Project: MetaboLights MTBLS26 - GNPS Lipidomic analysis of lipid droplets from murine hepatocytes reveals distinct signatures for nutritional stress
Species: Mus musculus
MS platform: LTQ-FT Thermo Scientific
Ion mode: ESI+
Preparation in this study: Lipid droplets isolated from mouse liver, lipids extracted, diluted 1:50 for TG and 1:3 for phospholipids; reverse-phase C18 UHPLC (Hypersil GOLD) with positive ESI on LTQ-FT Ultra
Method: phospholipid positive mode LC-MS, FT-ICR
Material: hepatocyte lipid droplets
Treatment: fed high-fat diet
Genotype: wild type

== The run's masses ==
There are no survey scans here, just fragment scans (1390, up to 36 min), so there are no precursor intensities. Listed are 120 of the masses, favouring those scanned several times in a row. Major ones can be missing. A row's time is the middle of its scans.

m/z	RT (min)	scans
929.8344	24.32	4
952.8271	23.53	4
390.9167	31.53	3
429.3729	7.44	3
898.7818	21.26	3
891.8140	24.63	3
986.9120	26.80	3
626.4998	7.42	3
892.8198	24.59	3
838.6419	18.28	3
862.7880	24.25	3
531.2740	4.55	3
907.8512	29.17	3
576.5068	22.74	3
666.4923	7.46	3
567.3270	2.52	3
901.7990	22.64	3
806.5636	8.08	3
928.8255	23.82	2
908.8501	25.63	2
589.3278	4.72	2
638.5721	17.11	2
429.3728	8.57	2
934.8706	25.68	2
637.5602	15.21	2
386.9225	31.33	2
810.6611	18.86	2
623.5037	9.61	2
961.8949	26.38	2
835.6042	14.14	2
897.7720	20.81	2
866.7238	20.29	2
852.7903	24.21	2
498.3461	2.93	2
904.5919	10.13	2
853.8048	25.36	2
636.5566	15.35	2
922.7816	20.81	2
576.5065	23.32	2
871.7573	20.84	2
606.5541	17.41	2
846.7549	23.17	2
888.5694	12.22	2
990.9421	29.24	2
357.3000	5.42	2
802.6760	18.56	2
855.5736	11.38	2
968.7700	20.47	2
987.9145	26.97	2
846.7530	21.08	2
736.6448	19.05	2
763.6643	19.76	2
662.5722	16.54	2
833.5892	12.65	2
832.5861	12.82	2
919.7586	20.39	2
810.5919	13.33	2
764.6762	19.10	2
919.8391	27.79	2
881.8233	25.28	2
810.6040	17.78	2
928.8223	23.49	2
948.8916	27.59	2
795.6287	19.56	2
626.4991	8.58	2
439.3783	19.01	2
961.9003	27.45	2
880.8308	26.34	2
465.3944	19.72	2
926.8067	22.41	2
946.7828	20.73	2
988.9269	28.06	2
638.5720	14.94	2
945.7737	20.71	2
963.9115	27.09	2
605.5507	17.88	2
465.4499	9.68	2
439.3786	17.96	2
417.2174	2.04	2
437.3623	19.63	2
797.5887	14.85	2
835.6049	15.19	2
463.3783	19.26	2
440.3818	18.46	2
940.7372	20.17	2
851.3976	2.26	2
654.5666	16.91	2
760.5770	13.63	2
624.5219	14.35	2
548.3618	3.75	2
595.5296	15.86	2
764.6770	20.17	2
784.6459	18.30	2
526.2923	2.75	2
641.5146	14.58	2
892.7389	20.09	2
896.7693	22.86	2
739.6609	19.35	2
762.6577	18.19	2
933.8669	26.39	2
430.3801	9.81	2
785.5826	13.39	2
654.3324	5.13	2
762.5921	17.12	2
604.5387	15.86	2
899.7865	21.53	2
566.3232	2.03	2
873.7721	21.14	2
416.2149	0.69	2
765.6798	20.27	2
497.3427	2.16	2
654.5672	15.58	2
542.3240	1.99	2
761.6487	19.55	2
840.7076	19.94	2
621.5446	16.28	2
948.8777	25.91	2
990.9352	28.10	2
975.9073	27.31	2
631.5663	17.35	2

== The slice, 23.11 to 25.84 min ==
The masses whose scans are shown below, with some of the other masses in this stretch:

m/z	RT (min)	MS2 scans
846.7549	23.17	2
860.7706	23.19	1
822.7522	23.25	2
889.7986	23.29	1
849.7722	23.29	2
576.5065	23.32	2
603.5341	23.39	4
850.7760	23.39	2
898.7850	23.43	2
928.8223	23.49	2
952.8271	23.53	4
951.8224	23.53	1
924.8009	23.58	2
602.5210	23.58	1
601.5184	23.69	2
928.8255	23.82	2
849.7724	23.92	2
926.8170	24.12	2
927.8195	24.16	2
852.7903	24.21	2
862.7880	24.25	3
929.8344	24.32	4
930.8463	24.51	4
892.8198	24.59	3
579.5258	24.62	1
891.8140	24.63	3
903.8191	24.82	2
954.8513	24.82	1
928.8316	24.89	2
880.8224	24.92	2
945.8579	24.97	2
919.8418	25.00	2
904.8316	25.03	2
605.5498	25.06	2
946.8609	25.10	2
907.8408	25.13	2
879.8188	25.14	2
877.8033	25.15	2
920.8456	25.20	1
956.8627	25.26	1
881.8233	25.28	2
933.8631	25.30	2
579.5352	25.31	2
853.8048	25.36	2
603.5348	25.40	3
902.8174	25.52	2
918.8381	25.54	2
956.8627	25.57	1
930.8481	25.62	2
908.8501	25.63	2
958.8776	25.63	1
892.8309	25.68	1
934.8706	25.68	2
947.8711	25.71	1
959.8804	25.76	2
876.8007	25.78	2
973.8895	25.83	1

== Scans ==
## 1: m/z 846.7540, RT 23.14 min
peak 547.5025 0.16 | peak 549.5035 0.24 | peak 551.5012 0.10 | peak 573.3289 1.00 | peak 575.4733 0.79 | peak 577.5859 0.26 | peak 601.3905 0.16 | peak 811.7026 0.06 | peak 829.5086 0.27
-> Tentative composition C53H100NO6+. A better scan would help confirm this. Much of the strong signal is not assigned to this ion.

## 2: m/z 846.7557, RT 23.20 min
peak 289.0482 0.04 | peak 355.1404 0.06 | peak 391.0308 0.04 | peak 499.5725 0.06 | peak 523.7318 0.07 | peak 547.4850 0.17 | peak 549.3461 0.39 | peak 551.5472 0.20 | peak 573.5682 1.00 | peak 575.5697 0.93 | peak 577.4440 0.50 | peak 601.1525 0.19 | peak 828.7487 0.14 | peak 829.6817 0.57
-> Tentative composition C53H100NO6+. A better scan would help confirm this. Much of the strong signal is not assigned to this ion.

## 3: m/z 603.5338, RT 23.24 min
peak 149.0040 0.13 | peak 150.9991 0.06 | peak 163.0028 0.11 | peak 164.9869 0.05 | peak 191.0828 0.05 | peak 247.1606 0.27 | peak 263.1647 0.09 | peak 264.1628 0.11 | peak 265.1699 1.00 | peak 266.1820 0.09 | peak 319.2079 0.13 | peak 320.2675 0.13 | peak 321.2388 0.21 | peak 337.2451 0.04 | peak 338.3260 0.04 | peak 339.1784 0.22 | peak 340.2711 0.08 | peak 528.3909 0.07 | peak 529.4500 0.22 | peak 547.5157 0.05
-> Tentative composition C39H71O4+. Much of the strong signal is not assigned to this ion.

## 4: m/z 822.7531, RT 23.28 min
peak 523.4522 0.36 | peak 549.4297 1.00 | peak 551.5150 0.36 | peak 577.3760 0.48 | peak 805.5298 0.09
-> Tentative composition C51H100NO6+. Much of the strong signal is not assigned to this ion.

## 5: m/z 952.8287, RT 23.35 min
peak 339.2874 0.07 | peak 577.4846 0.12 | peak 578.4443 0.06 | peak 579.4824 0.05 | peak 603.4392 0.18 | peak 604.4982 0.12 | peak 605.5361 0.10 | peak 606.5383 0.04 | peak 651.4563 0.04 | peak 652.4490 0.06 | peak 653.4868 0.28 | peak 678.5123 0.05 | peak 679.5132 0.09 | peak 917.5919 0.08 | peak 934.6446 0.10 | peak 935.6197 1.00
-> Tentative composition C61H108NO6+. The selected precursor is its M+2 isotope peak.

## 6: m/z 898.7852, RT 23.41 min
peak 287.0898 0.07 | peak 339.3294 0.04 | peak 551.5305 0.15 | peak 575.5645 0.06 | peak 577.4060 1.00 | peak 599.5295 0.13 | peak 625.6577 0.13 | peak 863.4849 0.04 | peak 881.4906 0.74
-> Tentative composition C57H104NO6+. A better scan would help confirm this. Much of the strong signal is not assigned to this ion.

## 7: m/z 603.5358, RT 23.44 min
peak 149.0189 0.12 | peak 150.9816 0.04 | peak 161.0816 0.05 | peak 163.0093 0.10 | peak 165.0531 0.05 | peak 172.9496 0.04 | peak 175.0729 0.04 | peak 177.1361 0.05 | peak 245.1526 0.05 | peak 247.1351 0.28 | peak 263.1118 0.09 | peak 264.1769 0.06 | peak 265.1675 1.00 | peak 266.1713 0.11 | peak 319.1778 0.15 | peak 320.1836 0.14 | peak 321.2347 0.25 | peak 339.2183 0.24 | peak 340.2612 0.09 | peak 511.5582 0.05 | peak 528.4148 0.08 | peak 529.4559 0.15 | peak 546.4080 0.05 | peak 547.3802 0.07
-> Tentative composition C39H71O4+. A better scan would help confirm this. Much of the strong signal is not assigned to this ion.

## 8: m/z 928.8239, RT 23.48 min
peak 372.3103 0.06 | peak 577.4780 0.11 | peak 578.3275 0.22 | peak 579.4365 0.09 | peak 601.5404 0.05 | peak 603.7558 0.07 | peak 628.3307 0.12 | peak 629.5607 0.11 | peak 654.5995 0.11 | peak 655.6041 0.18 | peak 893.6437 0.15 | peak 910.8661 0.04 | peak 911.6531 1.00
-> Tentative composition C59H110NO6+. A better scan would help confirm this. Much of the strong signal is not assigned to this ion.

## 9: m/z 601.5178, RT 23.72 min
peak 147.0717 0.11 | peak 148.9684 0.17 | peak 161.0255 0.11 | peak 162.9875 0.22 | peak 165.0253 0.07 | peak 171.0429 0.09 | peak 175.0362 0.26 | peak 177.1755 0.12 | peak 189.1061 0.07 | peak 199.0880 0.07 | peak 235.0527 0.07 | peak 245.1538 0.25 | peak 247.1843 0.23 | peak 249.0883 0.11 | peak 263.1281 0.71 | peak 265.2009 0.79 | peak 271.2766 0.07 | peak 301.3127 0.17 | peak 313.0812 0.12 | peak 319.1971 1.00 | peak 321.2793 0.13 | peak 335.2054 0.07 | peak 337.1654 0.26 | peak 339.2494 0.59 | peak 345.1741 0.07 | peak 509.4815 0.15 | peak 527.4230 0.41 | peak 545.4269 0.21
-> Tentative composition C39H69O4+. Much of the strong signal is not assigned to this ion.

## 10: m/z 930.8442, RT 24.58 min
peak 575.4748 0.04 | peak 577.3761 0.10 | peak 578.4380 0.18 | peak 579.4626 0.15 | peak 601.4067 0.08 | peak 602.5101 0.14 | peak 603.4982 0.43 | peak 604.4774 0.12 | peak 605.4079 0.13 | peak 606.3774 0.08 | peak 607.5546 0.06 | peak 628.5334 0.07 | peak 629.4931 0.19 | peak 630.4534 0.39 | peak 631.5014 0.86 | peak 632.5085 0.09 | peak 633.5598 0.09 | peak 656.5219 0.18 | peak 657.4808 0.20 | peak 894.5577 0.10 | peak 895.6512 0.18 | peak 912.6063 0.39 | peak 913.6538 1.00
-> Tentative composition C59H112NO6+. Much of the strong signal is not assigned to this ion.

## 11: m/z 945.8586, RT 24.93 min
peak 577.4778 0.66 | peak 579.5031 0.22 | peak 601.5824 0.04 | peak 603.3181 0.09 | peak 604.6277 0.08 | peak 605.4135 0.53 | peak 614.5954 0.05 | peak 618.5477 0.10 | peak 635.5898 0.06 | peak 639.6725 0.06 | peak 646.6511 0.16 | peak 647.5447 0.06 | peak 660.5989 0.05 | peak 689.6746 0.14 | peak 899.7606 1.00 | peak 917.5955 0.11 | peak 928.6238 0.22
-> Tentative composition C59H113N2O6+. This ion alone may not settle the call. Much of the strong signal is not assigned to this ion.

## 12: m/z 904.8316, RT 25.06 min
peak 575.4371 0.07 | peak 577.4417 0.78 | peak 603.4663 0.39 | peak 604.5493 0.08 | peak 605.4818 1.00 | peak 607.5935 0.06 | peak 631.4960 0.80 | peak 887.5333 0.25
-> Tentative composition C57H110NO6+. A better scan would help confirm this. Much of the strong signal is not assigned to this ion.

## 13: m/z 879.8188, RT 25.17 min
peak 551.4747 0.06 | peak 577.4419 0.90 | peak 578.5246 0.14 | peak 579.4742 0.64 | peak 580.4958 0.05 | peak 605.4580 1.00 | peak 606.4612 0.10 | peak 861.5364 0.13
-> Tentative composition C55H108NO6+. The selected precursor is its M+1 isotope peak.

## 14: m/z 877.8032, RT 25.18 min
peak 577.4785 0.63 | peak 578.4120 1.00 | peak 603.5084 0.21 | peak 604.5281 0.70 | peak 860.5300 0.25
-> Tentative composition C55H106NO6+. The selected precursor is its M+1 isotope peak.

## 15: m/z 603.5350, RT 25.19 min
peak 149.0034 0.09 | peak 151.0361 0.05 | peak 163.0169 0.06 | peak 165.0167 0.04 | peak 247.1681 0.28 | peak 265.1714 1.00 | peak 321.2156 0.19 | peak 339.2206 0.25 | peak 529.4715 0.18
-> Tentative composition C39H71O4+. A better scan would help confirm this. Much of the strong signal is not assigned to this ion.

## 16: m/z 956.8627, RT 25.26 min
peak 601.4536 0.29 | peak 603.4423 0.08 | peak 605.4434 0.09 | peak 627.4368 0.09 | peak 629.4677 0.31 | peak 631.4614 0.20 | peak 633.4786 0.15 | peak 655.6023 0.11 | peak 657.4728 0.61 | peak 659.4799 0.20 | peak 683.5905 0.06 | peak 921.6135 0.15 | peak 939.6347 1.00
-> Tentative composition C61H114NO6+. Much of the strong signal is not assigned to this ion.

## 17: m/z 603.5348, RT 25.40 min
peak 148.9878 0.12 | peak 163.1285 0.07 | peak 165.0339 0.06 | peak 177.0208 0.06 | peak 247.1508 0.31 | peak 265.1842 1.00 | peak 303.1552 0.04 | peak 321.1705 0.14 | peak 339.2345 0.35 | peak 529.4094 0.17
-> Tentative composition C39H71O4+. A better scan would help confirm this. Much of the strong signal is not assigned to this ion.

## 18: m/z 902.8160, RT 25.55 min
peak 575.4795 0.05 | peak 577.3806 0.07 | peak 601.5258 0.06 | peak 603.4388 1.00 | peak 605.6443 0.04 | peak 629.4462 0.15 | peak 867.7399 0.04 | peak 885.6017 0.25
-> Tentative composition C57H108NO6+. Much of the strong signal is not assigned to this ion.

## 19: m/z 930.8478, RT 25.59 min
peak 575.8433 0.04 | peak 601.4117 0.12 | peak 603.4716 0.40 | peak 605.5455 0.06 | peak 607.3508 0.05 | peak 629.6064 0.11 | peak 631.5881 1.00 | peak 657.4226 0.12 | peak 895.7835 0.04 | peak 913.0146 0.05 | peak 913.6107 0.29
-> Tentative composition C59H112NO6+.
Peaks: 605.5455 C39H73O4+; 629.6064 C39H81O5+; 631.5881 C38H79O6+

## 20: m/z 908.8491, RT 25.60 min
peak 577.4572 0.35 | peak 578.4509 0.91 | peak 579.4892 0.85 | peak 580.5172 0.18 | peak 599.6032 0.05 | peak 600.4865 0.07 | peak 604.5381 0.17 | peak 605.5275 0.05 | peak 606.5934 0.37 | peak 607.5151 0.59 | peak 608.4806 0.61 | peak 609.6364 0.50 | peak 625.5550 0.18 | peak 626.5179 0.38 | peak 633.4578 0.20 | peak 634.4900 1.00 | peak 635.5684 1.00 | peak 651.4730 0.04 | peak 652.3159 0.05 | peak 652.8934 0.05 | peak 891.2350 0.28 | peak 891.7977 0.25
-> Tentative composition C57H112NO6+. The selected precursor is its M+2 isotope peak.

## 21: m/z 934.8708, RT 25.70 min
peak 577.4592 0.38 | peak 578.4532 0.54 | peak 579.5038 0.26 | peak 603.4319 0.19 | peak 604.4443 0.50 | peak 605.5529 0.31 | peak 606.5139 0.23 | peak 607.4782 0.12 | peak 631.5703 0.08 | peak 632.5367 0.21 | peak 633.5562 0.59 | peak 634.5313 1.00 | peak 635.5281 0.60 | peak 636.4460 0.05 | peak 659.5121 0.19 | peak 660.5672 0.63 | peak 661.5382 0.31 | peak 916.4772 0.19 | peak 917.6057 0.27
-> Tentative composition C59H114NO6+. The selected precursor is its M+2 isotope peak.

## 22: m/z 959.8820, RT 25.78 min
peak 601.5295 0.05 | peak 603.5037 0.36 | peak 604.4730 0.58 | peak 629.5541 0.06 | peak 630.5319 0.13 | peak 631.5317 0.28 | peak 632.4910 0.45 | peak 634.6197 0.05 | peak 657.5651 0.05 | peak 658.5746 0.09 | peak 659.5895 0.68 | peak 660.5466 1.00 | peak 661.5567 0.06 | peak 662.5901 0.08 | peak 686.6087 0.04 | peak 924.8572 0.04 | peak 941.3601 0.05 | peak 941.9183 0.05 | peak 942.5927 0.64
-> Tentative composition C61H116NO6+. The selected precursor is its M+1 isotope peak.

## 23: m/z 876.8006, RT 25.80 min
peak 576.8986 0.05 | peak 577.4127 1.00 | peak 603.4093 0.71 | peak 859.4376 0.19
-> Tentative composition C55H106NO6+. Much of the strong signal is not assigned to this ion.

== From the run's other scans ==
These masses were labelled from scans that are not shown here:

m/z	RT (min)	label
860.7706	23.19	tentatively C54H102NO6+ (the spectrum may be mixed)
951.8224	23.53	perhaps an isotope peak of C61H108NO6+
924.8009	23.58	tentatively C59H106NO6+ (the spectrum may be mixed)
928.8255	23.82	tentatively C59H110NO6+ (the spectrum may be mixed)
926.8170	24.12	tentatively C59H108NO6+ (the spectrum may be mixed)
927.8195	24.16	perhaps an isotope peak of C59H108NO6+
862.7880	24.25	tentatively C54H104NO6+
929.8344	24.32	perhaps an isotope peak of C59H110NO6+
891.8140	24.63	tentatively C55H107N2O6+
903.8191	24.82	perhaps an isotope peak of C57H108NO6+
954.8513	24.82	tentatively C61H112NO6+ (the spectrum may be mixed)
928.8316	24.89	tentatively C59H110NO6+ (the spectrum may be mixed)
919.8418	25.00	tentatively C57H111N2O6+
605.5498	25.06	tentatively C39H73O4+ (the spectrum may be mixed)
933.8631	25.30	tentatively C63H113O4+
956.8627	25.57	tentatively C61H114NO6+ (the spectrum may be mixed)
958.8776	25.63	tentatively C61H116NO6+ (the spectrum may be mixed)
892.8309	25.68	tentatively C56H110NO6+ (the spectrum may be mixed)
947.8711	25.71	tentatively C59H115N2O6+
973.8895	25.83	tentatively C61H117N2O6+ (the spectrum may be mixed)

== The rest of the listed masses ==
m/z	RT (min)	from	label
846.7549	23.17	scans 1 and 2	tentatively C53H100NO6+ (the spectrum may be mixed)
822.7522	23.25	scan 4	tentatively C51H100NO6+ (the spectrum may be mixed)
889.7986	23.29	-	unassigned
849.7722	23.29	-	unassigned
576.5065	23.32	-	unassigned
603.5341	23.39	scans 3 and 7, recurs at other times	tentatively C39H71O4+ (the spectrum may be mixed) (perhaps background, or a peak's tail)
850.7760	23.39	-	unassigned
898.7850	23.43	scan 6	tentatively C57H104NO6+ (the spectrum may be mixed)
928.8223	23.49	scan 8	tentatively C59H110NO6+ (the spectrum may be mixed)
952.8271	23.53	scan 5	perhaps an isotope peak of C61H108NO6+
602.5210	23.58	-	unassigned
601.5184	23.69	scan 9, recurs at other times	tentatively C39H69O4+ (the spectrum may be mixed) (perhaps background, or a peak's tail)
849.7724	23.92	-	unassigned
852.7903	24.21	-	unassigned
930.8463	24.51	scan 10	tentatively C59H112NO6+ (the spectrum may be mixed)
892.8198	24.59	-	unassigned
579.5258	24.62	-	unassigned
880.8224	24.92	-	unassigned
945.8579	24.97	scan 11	tentatively C59H113N2O6+ (the spectrum may be mixed)
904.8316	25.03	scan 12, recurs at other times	tentatively C57H110NO6+ (the spectrum may be mixed) (perhaps background, or a peak's tail)
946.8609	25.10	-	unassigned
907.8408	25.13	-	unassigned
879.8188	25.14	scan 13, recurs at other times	perhaps an isotope peak of C55H108NO6+ (perhaps background, or a peak's tail)
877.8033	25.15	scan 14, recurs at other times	perhaps an isotope peak of C55H106NO6+ (perhaps background, or a peak's tail)
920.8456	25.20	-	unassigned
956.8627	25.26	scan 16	tentatively C61H114NO6+ (the spectrum may be mixed)
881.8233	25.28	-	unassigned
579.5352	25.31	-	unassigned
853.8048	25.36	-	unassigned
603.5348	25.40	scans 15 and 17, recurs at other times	tentatively C39H71O4+ (the spectrum may be mixed) (perhaps background, or a peak's tail)
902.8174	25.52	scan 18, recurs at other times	tentatively C57H108NO6+ (the spectrum may be mixed) (perhaps background, or a peak's tail)
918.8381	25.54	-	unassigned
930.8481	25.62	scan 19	tentatively C59H112NO6+
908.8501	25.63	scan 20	perhaps an isotope peak of C57H112NO6+
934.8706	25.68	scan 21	perhaps an isotope peak of C59H114NO6+
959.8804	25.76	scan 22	perhaps an isotope peak of C61H116NO6+
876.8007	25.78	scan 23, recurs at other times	tentatively C55H106NO6+ (the spectrum may be mixed) (perhaps background, or a peak's tail)